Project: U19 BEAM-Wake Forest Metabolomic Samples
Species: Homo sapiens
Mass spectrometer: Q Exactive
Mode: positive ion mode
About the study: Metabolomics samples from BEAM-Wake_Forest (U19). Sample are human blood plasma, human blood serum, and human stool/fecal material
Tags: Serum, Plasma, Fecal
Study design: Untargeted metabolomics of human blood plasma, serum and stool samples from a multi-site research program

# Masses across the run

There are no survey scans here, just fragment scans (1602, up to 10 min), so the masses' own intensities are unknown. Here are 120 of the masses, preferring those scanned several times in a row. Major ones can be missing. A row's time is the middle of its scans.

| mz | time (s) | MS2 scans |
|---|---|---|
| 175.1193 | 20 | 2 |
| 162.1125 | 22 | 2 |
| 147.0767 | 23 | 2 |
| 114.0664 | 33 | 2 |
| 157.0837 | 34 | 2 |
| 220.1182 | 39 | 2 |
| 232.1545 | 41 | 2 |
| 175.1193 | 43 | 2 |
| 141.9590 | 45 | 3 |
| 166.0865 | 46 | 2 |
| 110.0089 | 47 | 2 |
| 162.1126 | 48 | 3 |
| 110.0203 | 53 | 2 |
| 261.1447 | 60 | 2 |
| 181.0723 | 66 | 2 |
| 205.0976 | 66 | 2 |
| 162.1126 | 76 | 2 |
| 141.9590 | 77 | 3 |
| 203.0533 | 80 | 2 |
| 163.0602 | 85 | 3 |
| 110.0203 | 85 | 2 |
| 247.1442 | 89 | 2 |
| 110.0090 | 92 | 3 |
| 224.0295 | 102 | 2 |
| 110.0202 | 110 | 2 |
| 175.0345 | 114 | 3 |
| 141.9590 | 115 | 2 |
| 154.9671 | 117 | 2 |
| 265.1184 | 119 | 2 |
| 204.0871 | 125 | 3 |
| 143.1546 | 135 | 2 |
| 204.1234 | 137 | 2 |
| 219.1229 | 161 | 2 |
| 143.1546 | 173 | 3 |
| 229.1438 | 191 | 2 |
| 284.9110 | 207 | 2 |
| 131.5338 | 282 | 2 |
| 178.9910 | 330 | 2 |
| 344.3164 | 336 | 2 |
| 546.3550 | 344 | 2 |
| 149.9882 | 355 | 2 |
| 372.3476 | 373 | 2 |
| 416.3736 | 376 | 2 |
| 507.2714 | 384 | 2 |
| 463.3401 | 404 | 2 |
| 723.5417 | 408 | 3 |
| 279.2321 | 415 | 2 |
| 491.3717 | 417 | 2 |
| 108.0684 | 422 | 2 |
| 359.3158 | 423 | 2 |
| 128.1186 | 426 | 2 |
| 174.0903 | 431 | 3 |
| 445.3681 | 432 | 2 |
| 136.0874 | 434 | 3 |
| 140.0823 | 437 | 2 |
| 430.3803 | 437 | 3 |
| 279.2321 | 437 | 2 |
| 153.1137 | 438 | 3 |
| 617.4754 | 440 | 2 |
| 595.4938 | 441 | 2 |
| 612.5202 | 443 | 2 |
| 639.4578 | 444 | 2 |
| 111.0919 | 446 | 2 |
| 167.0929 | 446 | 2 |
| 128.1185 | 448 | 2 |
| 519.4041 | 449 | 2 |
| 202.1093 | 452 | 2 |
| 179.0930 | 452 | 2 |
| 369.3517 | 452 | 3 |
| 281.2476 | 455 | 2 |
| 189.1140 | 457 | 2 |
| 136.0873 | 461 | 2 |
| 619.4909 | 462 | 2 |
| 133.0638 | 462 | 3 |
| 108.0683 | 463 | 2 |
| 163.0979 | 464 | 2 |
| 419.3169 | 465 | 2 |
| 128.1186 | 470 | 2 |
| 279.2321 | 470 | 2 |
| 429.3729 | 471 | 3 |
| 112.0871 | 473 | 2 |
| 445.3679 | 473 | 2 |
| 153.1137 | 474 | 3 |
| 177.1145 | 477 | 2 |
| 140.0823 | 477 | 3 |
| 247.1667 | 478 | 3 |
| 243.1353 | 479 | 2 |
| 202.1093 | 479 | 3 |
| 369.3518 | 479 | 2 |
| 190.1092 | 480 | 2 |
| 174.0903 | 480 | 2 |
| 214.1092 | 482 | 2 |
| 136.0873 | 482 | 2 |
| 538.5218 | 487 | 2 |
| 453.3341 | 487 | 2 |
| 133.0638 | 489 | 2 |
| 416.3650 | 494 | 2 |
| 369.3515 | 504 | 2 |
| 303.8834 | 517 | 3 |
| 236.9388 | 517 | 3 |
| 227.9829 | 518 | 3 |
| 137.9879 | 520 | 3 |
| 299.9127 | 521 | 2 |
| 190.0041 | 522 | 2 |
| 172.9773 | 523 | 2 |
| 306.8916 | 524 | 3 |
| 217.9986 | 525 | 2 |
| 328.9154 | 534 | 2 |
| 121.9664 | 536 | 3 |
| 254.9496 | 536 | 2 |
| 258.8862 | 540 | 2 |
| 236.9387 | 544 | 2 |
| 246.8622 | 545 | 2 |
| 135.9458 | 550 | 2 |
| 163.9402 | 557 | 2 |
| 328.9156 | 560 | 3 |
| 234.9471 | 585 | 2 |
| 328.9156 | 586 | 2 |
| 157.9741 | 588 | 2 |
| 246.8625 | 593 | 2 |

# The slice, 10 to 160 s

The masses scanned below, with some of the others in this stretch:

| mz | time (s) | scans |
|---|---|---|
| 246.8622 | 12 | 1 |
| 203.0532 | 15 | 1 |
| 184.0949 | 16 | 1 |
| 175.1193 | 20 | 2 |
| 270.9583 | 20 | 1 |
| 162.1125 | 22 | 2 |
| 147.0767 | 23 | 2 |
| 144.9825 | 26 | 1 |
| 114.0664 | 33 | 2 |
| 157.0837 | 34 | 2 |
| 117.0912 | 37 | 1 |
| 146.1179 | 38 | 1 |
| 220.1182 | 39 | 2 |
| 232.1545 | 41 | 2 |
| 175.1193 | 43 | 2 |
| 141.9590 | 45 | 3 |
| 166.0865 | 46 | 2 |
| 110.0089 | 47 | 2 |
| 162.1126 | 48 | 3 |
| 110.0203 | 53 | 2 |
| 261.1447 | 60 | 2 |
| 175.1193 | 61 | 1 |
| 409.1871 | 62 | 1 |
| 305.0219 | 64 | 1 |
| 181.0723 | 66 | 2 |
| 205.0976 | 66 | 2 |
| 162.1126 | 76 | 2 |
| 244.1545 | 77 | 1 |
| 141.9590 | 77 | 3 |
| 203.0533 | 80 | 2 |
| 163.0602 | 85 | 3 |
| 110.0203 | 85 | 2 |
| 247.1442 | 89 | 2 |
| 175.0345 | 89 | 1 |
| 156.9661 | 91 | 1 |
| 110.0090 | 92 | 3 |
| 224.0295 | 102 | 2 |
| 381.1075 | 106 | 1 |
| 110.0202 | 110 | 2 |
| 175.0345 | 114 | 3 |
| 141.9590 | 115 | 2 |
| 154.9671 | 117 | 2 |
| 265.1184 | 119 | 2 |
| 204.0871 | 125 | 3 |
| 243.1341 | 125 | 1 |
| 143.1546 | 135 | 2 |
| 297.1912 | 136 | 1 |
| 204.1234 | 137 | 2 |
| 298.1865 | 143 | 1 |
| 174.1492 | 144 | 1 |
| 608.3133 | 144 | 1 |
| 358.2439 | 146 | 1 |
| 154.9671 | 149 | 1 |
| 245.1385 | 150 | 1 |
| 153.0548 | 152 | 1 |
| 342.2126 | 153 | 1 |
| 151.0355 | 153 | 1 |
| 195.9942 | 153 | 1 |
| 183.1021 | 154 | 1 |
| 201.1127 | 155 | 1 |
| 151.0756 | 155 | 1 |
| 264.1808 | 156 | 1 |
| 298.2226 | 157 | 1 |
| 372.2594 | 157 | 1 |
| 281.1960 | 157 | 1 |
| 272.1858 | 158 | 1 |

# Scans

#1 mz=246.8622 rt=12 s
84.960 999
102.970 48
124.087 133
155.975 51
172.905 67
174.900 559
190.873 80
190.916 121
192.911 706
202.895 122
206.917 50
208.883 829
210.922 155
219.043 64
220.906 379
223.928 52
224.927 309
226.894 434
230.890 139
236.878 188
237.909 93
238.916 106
Reads as inorganic or metal-containing ion. (p = 0.80)

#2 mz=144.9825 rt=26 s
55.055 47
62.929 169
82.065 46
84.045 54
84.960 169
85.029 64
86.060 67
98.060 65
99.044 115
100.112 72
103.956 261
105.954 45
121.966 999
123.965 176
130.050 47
Reads as inorganic or metal-containing ion. (p = 0.80)

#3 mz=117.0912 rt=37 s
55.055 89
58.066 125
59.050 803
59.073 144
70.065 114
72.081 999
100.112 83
Possibly a dimer of the ion at 59.050. By mass alone: 72.081 C4H10N+, 70.065 C4H8N+, 59.050 C3H7O+, 58.066 C3H8N+, 55.055 C4H7+.

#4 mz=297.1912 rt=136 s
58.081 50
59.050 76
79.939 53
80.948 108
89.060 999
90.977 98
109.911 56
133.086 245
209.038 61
Likely formula C13H28O7 ([M+H]+, ion C13H29O7+). (p = 0.95). Class: Organooxygen compounds.
Structure candidates for C13H28O7 [M+H]+, most likely first:
- hexaethylene glycol monomethyl ether, COCCOCCOCCOCCOCCOCCO, p=0.19
- CC(CO)OCCOCCOCCOCCOCCO (in silico), p=0.11
- OCCCOCCOCCOCCOCCOCCO, p=0.10
- CC(O)COCCOCCOCCOCCOCCO, p=0.09
- other, p=0.51
Peaks:
- 59.050 C3H7O+
- 89.060 C4H9O2+
- 133.086 C6H13O3+

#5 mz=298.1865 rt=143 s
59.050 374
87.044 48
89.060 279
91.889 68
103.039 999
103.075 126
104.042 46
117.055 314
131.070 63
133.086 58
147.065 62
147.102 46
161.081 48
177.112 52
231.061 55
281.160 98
Likely formula C12H24O7 ([M+NH4]+, ion C12H28NO7+). (p = 0.98). Class: Carboxylic acids and derivatives.
Structure candidates for C12H24O7 [M+NH4]+, most likely first:
- COCCOCCOCCOCCOCC(=O)OC, p=0.25
- COCCOCCOCCOCC(=O)OCCOC (in silico), p=0.07
- other, p=0.68
Peaks:
- 59.050 C3H7O+
- 87.044 C4H7O2+
- 89.060 C4H9O2+
- 103.039 C4H7O3+
- 103.075 C5H11O2+
- 117.055 C5H9O3+
- 131.070 C6H11O3+
- 133.086 C6H13O3+
- 147.065 C6H11O4+
- 147.102 C7H15O3+
- 161.081 C7H13O4+
- 177.112 C8H17O4+
- 281.160 C12H25O7+ (NH3 lost)

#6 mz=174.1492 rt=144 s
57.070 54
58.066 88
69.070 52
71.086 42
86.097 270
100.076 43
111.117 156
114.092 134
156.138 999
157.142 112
Likely formula C9H19NO2 ([M+H]+, ion C9H20NO2+). (p = 0.86).
Peaks:
- 57.070 C4H9+
- 58.066 C3H8N+
- 69.070 C5H9+
- 71.086 C5H11+
- 86.097 C5H12N+ (C4H8O2 lost)
- 100.076 C5H10NO+ (C4H10O lost)
- 111.117 C8H15+ (CH5NO2 lost)
- 114.092 C6H12NO+ (C3H8O lost)
- 156.138 C9H18NO+ (H2O lost)

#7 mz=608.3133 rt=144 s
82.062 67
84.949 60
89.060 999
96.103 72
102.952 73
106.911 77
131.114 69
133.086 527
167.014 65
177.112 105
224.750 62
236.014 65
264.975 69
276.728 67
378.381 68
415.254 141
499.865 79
By mass alone: 133.086 C6H13O3+, 89.060 C4H9O2+.

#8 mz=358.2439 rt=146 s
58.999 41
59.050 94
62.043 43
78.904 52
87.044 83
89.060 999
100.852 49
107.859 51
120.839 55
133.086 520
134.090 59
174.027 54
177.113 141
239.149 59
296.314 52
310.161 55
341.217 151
Likely formula C15H32O8 ([M+NH4]+, ion C15H36NO8+). (p = 0.97). Class: Organooxygen compounds.
Peaks:
- 59.050 C3H7O+
- 87.044 C4H7O2+
- 89.060 C4H9O2+
- 133.086 C6H13O3+
- 177.113 C8H17O4+
- 239.149 C10H23O6+
- 341.217 C15H33O8+ (NH3 lost)

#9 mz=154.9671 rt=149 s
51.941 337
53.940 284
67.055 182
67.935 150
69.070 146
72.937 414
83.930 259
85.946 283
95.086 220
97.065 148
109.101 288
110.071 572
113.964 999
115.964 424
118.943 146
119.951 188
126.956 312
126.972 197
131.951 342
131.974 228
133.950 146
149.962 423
Reads as inorganic or metal-containing ion. (p = 0.80)

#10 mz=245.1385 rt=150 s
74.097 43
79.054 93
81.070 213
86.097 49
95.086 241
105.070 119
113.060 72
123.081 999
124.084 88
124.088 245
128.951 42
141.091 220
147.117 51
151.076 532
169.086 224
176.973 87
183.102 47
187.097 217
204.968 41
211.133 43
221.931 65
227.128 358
Likely formula C12H20O5 ([M+H]+, ion C12H21O5+). (p = 0.72).
Peaks:
- 79.054 C6H7+
- 81.070 C6H9+
- 95.086 C7H11+
- 105.070 C8H9+
- 113.060 C6H9O2+
- 123.081 C8H11O+
- 141.091 C8H13O2+
- 147.117 C11H15+
- 151.076 C9H11O2+
- 169.086 C9H13O3+ (C3H8O2 lost)
- 183.102 C10H15O3+ (C2H6O2 lost)
- 187.097 C9H15O4+ (C3H6O lost)
- 227.128 C12H19O4+ (H2O lost)

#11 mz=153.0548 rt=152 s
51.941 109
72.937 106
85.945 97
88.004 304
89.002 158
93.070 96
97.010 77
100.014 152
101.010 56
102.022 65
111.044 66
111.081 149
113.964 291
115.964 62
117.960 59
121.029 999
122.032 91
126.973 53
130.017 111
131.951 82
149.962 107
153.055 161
Ion formula C8H9O3+; adduct and structure open.

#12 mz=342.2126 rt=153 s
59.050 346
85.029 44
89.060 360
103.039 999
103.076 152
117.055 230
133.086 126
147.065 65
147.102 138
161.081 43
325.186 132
Likely formula C14H28O8 ([M+NH4]+, ion C14H32NO8+). (p = 0.99). Class: Carboxylic acids and derivatives.
Structure candidates for C14H28O8 [M+NH4]+, most likely first:
- COCCOCCOCCOCCOCCOCC(=O)OC, p=0.48
- COCCOCCOCCOCCOCCOCCC(=O)O, p=0.04
- other, p=0.48
Peaks:
- 59.050 C3H7O+
- 85.029 C4H5O2+
- 89.060 C4H9O2+
- 103.039 C4H7O3+
- 103.076 C5H11O2+
- 117.055 C5H9O3+
- 133.086 C6H13O3+
- 147.065 C6H11O4+
- 147.102 C7H15O3+
- 161.081 C7H13O4+
- 325.186 C14H29O8+ (NH3 lost)

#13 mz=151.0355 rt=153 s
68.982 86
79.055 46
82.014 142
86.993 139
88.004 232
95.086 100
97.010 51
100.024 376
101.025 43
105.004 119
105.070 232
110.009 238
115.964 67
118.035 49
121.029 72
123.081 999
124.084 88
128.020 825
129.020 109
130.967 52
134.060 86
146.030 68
Unknown.

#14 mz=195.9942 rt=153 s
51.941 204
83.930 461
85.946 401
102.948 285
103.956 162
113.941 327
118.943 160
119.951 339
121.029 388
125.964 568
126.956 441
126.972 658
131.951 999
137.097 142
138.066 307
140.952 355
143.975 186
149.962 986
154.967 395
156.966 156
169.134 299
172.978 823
Reads as inorganic or metal-containing ion. (p = 0.80)

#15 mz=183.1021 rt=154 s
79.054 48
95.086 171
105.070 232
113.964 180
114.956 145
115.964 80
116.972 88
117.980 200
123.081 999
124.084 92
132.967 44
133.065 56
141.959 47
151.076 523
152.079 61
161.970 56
Ion formula C10H15O3+; adduct and structure open. May be an in-source fragment. (p = 1.00).
Peaks:
- 79.054 C6H7+
- 95.086 C7H11+ (C3H4O3 lost)
- 105.070 C8H9+ (C2H6O3 lost)
- 123.081 C8H11O+ (C2H4O2 lost)
- 133.065 C9H9O+
- 151.076 C9H11O2+ (CH4O lost)

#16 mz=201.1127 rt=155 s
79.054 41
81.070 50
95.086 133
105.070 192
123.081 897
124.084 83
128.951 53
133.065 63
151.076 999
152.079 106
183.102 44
Likely formula C10H16O4 ([M+H]+, ion C10H17O4+). (p = 0.93).
Structure candidates for C10H16O4 [M+H]+, most likely first:
- COC(=O)C1C(CC=O)CC(O)C1C, p=0.13
- COC(=O)C1CC2CCC1C(O)C2O, p=0.05
- 2-(4-methoxycarbonylcyclohexyl)acetic acid, COC(=O)C1CCC(CC(=O)O)CC1, p=0.04
- methyl 5-(5-oxooxolan-2-yl)pentanoate, COC(=O)CCCCC1CCC(=O)O1, p=0.03
- other, p=0.75
Peaks:
- 79.054 C6H7+
- 81.070 C6H9+
- 95.086 C7H11+
- 105.070 C8H9+
- 123.081 C8H11O+ (C2H6O3 lost)
- 133.065 C9H9O+
- 151.076 C9H11O2+
- 183.102 C10H15O3+ (H2O lost)

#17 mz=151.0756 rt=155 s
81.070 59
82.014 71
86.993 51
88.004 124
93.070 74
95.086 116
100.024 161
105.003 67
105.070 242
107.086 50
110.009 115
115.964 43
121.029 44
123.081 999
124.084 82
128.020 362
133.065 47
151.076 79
Ion formula C9H11O2+; adduct and structure open. (p = 0.96).
Peaks:
- 81.070 C6H9+ (C3H2O2 lost)
- 93.070 C7H9+ (C2H2O2 lost)
- 95.086 C7H11+ (C2O2 lost)
- 105.070 C8H9+ (CH2O2 lost)
- 107.086 C8H11+ (CO2 lost)
- 121.029 C7H5O2+ (C2H6 lost)
- 123.081 C8H11O+ (CO lost)
- 133.065 C9H9O+ (H2O lost)
- 151.076 C9H11O2+ (precursor)

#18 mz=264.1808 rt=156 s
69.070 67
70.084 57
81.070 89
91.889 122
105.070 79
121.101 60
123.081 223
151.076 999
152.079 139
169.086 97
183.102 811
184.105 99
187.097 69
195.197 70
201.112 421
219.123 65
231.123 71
Likely formula C12H22O5 ([M+NH4]+, ion C12H26NO5+). (p = 0.97).
Peaks:
- 69.070 C5H9+
- 81.070 C6H9+
- 105.070 C8H9+
- 121.101 C9H13+
- 123.081 C8H11O+
- 151.076 C9H11O2+
- 169.086 C9H13O3+
- 183.102 C10H15O3+
- 187.097 C9H15O4+
- 201.112 C10H17O4+
- 219.123 C10H19O5+ (C2H7N lost)

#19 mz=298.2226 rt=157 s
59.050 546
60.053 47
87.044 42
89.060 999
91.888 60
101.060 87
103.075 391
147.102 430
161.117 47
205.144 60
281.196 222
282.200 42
Likely formula C13H28O6 ([M+NH4]+, ion C13H32NO6+). (p = 0.98). Class: Organooxygen compounds.
Structure candidates for C13H28O6 [M+NH4]+, most likely first:
- COCCOCCCOCCOCCOCCOC (in silico), p=0.09
- OCCCOCCCOCCCOCCOCCO (in silico), p=0.03
- other, p=0.88
Peaks:
- 59.050 C3H7O+
- 87.044 C4H7O2+
- 89.060 C4H9O2+
- 101.060 C5H9O2+
- 103.075 C5H11O2+
- 147.102 C7H15O3+
- 161.117 C8H17O3+
- 205.144 C10H21O4+
- 281.196 C13H29O6+ (NH3 lost)

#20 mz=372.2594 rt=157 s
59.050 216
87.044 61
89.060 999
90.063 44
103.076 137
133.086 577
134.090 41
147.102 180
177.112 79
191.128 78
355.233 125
Likely formula C16H34O8 ([M+NH4]+, ion C16H38NO8+). (p = 1.00). Class: Organooxygen compounds.
Structure candidates for C16H34O8 [M+NH4]+, most likely first:
- COCCOCCOCCOCCOCCOCCOCCOC, p=0.08
- CC(O)COC(C)COCCOCCOCCOCCOCCO (in silico), p=0.06
- OCCCOCCOCCOCCOCCOCCOCCCO, p=0.04
- other, p=0.82
Peaks:
- 59.050 C3H7O+
- 87.044 C4H7O2+
- 89.060 C4H9O2+
- 103.076 C5H11O2+
- 133.086 C6H13O3+
- 147.102 C7H15O3+
- 177.112 C8H17O4+
- 191.128 C9H19O4+
- 355.233 C16H35O8+ (NH3 lost)

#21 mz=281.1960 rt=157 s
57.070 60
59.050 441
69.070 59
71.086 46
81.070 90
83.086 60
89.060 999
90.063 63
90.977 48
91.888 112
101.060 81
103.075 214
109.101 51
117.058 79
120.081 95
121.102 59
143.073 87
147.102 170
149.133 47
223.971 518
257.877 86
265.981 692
Elutes with scan 19, and together they fit one molecule, C13H28O6, as [M+NH4]+ there and [M+H]+ here. So this ion is probably C13H29O6+.
Structure candidates for C13H28O6 [M+H]+, most likely first:
- OCCCOCCCOCCCOCCOCCO (in silico), p=0.07
- COCCOCCCOCCOCCOCCOC (in silico), p=0.04
- other, p=0.89
Peaks:
- 57.070 C4H9+
- 59.050 C3H7O+
- 69.070 C5H9+
- 71.086 C5H11+
- 81.070 C6H9+
- 83.086 C6H11+
- 89.060 C4H9O2+
- 101.060 C5H9O2+
- 103.075 C5H11O2+
- 109.101 C8H13+
- 121.102 C9H13+
- 147.102 C7H15O3+
- 149.133 C11H17+

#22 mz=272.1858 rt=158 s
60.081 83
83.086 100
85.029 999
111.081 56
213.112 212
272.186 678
acylcarnitine; CAR 7:1; C14H25NO4; [M+H]+.
Peaks:
- 60.081 C3H10N+
- 83.086 C6H11+
- 85.029 C4H5O2+
- 111.081 C7H11O+
- 213.112 C11H17O4+ (C3H9N lost)
- 272.186 C14H26NO4+ (precursor)

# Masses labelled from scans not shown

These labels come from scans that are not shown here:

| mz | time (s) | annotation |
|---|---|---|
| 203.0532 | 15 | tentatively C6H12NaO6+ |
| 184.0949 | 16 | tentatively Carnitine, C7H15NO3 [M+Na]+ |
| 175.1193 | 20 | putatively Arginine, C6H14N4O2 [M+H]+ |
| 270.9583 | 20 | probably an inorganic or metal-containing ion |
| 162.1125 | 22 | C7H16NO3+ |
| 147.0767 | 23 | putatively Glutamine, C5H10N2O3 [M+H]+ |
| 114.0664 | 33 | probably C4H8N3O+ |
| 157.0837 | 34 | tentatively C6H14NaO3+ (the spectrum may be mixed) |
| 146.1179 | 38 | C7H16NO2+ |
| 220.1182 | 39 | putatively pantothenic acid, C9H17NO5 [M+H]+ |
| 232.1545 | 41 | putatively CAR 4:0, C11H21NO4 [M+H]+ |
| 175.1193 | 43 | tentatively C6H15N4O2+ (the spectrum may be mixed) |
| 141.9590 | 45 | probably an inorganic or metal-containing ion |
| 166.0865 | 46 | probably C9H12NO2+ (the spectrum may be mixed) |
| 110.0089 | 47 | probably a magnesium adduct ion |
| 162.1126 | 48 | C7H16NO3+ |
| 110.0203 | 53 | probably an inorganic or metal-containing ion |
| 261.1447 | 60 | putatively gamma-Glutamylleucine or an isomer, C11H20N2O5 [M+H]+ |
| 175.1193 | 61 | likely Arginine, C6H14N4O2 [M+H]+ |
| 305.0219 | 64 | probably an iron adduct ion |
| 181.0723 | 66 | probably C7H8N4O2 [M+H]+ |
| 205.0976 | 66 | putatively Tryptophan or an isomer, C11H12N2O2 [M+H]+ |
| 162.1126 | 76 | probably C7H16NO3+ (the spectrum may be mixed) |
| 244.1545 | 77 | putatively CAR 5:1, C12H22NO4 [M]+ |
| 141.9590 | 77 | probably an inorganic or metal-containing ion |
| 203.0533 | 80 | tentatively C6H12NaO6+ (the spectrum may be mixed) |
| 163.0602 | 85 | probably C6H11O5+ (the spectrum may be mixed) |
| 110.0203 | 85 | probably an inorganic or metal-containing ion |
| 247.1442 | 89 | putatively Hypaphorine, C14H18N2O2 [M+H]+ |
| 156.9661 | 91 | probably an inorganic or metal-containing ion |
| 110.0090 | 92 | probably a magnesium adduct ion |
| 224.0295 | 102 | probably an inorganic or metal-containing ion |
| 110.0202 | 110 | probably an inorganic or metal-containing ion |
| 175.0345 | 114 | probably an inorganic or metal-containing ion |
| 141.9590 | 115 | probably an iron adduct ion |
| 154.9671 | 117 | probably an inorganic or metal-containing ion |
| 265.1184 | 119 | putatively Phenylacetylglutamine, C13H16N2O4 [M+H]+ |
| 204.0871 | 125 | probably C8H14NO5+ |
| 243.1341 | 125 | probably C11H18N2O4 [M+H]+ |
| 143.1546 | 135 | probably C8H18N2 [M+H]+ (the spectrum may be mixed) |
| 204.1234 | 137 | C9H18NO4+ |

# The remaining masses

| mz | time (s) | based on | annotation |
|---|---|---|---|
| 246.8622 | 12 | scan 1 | probably an inorganic or metal-containing ion |
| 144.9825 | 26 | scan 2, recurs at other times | probably an inorganic or metal-containing ion (perhaps background, or a peak's tail) |
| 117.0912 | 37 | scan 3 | unlabelled |
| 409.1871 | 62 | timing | probably [2M+H]+ of the molecule that gives 205.0976 (putatively Tryptophan or an isomer) |
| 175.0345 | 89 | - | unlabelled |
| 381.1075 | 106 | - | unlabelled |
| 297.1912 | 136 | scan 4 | probably C13H28O7 [M+H]+ |
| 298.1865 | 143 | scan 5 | probably C12H24O7 [M+NH4]+ |
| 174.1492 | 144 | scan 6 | probably C9H19NO2 [M+H]+ |
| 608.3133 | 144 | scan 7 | unlabelled |
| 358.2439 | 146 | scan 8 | probably C15H32O8 [M+NH4]+ |
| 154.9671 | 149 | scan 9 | probably an inorganic or metal-containing ion |
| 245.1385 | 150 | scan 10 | probably C12H20O5 [M+H]+ |
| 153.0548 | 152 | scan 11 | probably C8H9O3+ |
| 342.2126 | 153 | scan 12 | probably C14H28O8 [M+NH4]+ |
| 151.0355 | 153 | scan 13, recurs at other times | unlabelled (perhaps background, or a peak's tail) |
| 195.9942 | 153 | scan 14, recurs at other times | probably an inorganic or metal-containing ion (perhaps background, or a peak's tail) |
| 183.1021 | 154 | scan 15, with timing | probably [M+H-H2O]+ of the molecule that gives 201.1127 (C10H16O4) |
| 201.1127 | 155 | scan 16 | probably C10H16O4 [M+H]+ |
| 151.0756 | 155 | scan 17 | C9H11O2+ |
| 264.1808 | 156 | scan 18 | probably C12H22O5 [M+NH4]+ |
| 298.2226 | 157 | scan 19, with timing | probably [M+NH4]+ of the molecule that gives 281.1960 (C13H28O6) |
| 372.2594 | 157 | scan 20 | probably C16H34O8 [M+NH4]+ |
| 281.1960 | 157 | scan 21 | probably C13H28O6 [M+H]+ |
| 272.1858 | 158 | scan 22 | CAR 7:1, C14H25NO4 [M+H]+ |

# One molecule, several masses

- At 66 s, 2 masses probably come from one molecule, putatively Tryptophan or an isomer (C11H12N2O2): 205.0976 [M+H]+ and 409.1871 [2M+H]+.
- At 155 s, 2 masses probably come from one molecule, C10H16O4: 201.1127 [M+H]+ and 183.1021 [M+H-H2O]+.
- At 157 s, 2 masses probably come from one molecule, C13H28O6: 281.1960 [M+H]+ and 298.2226 [M+NH4]+.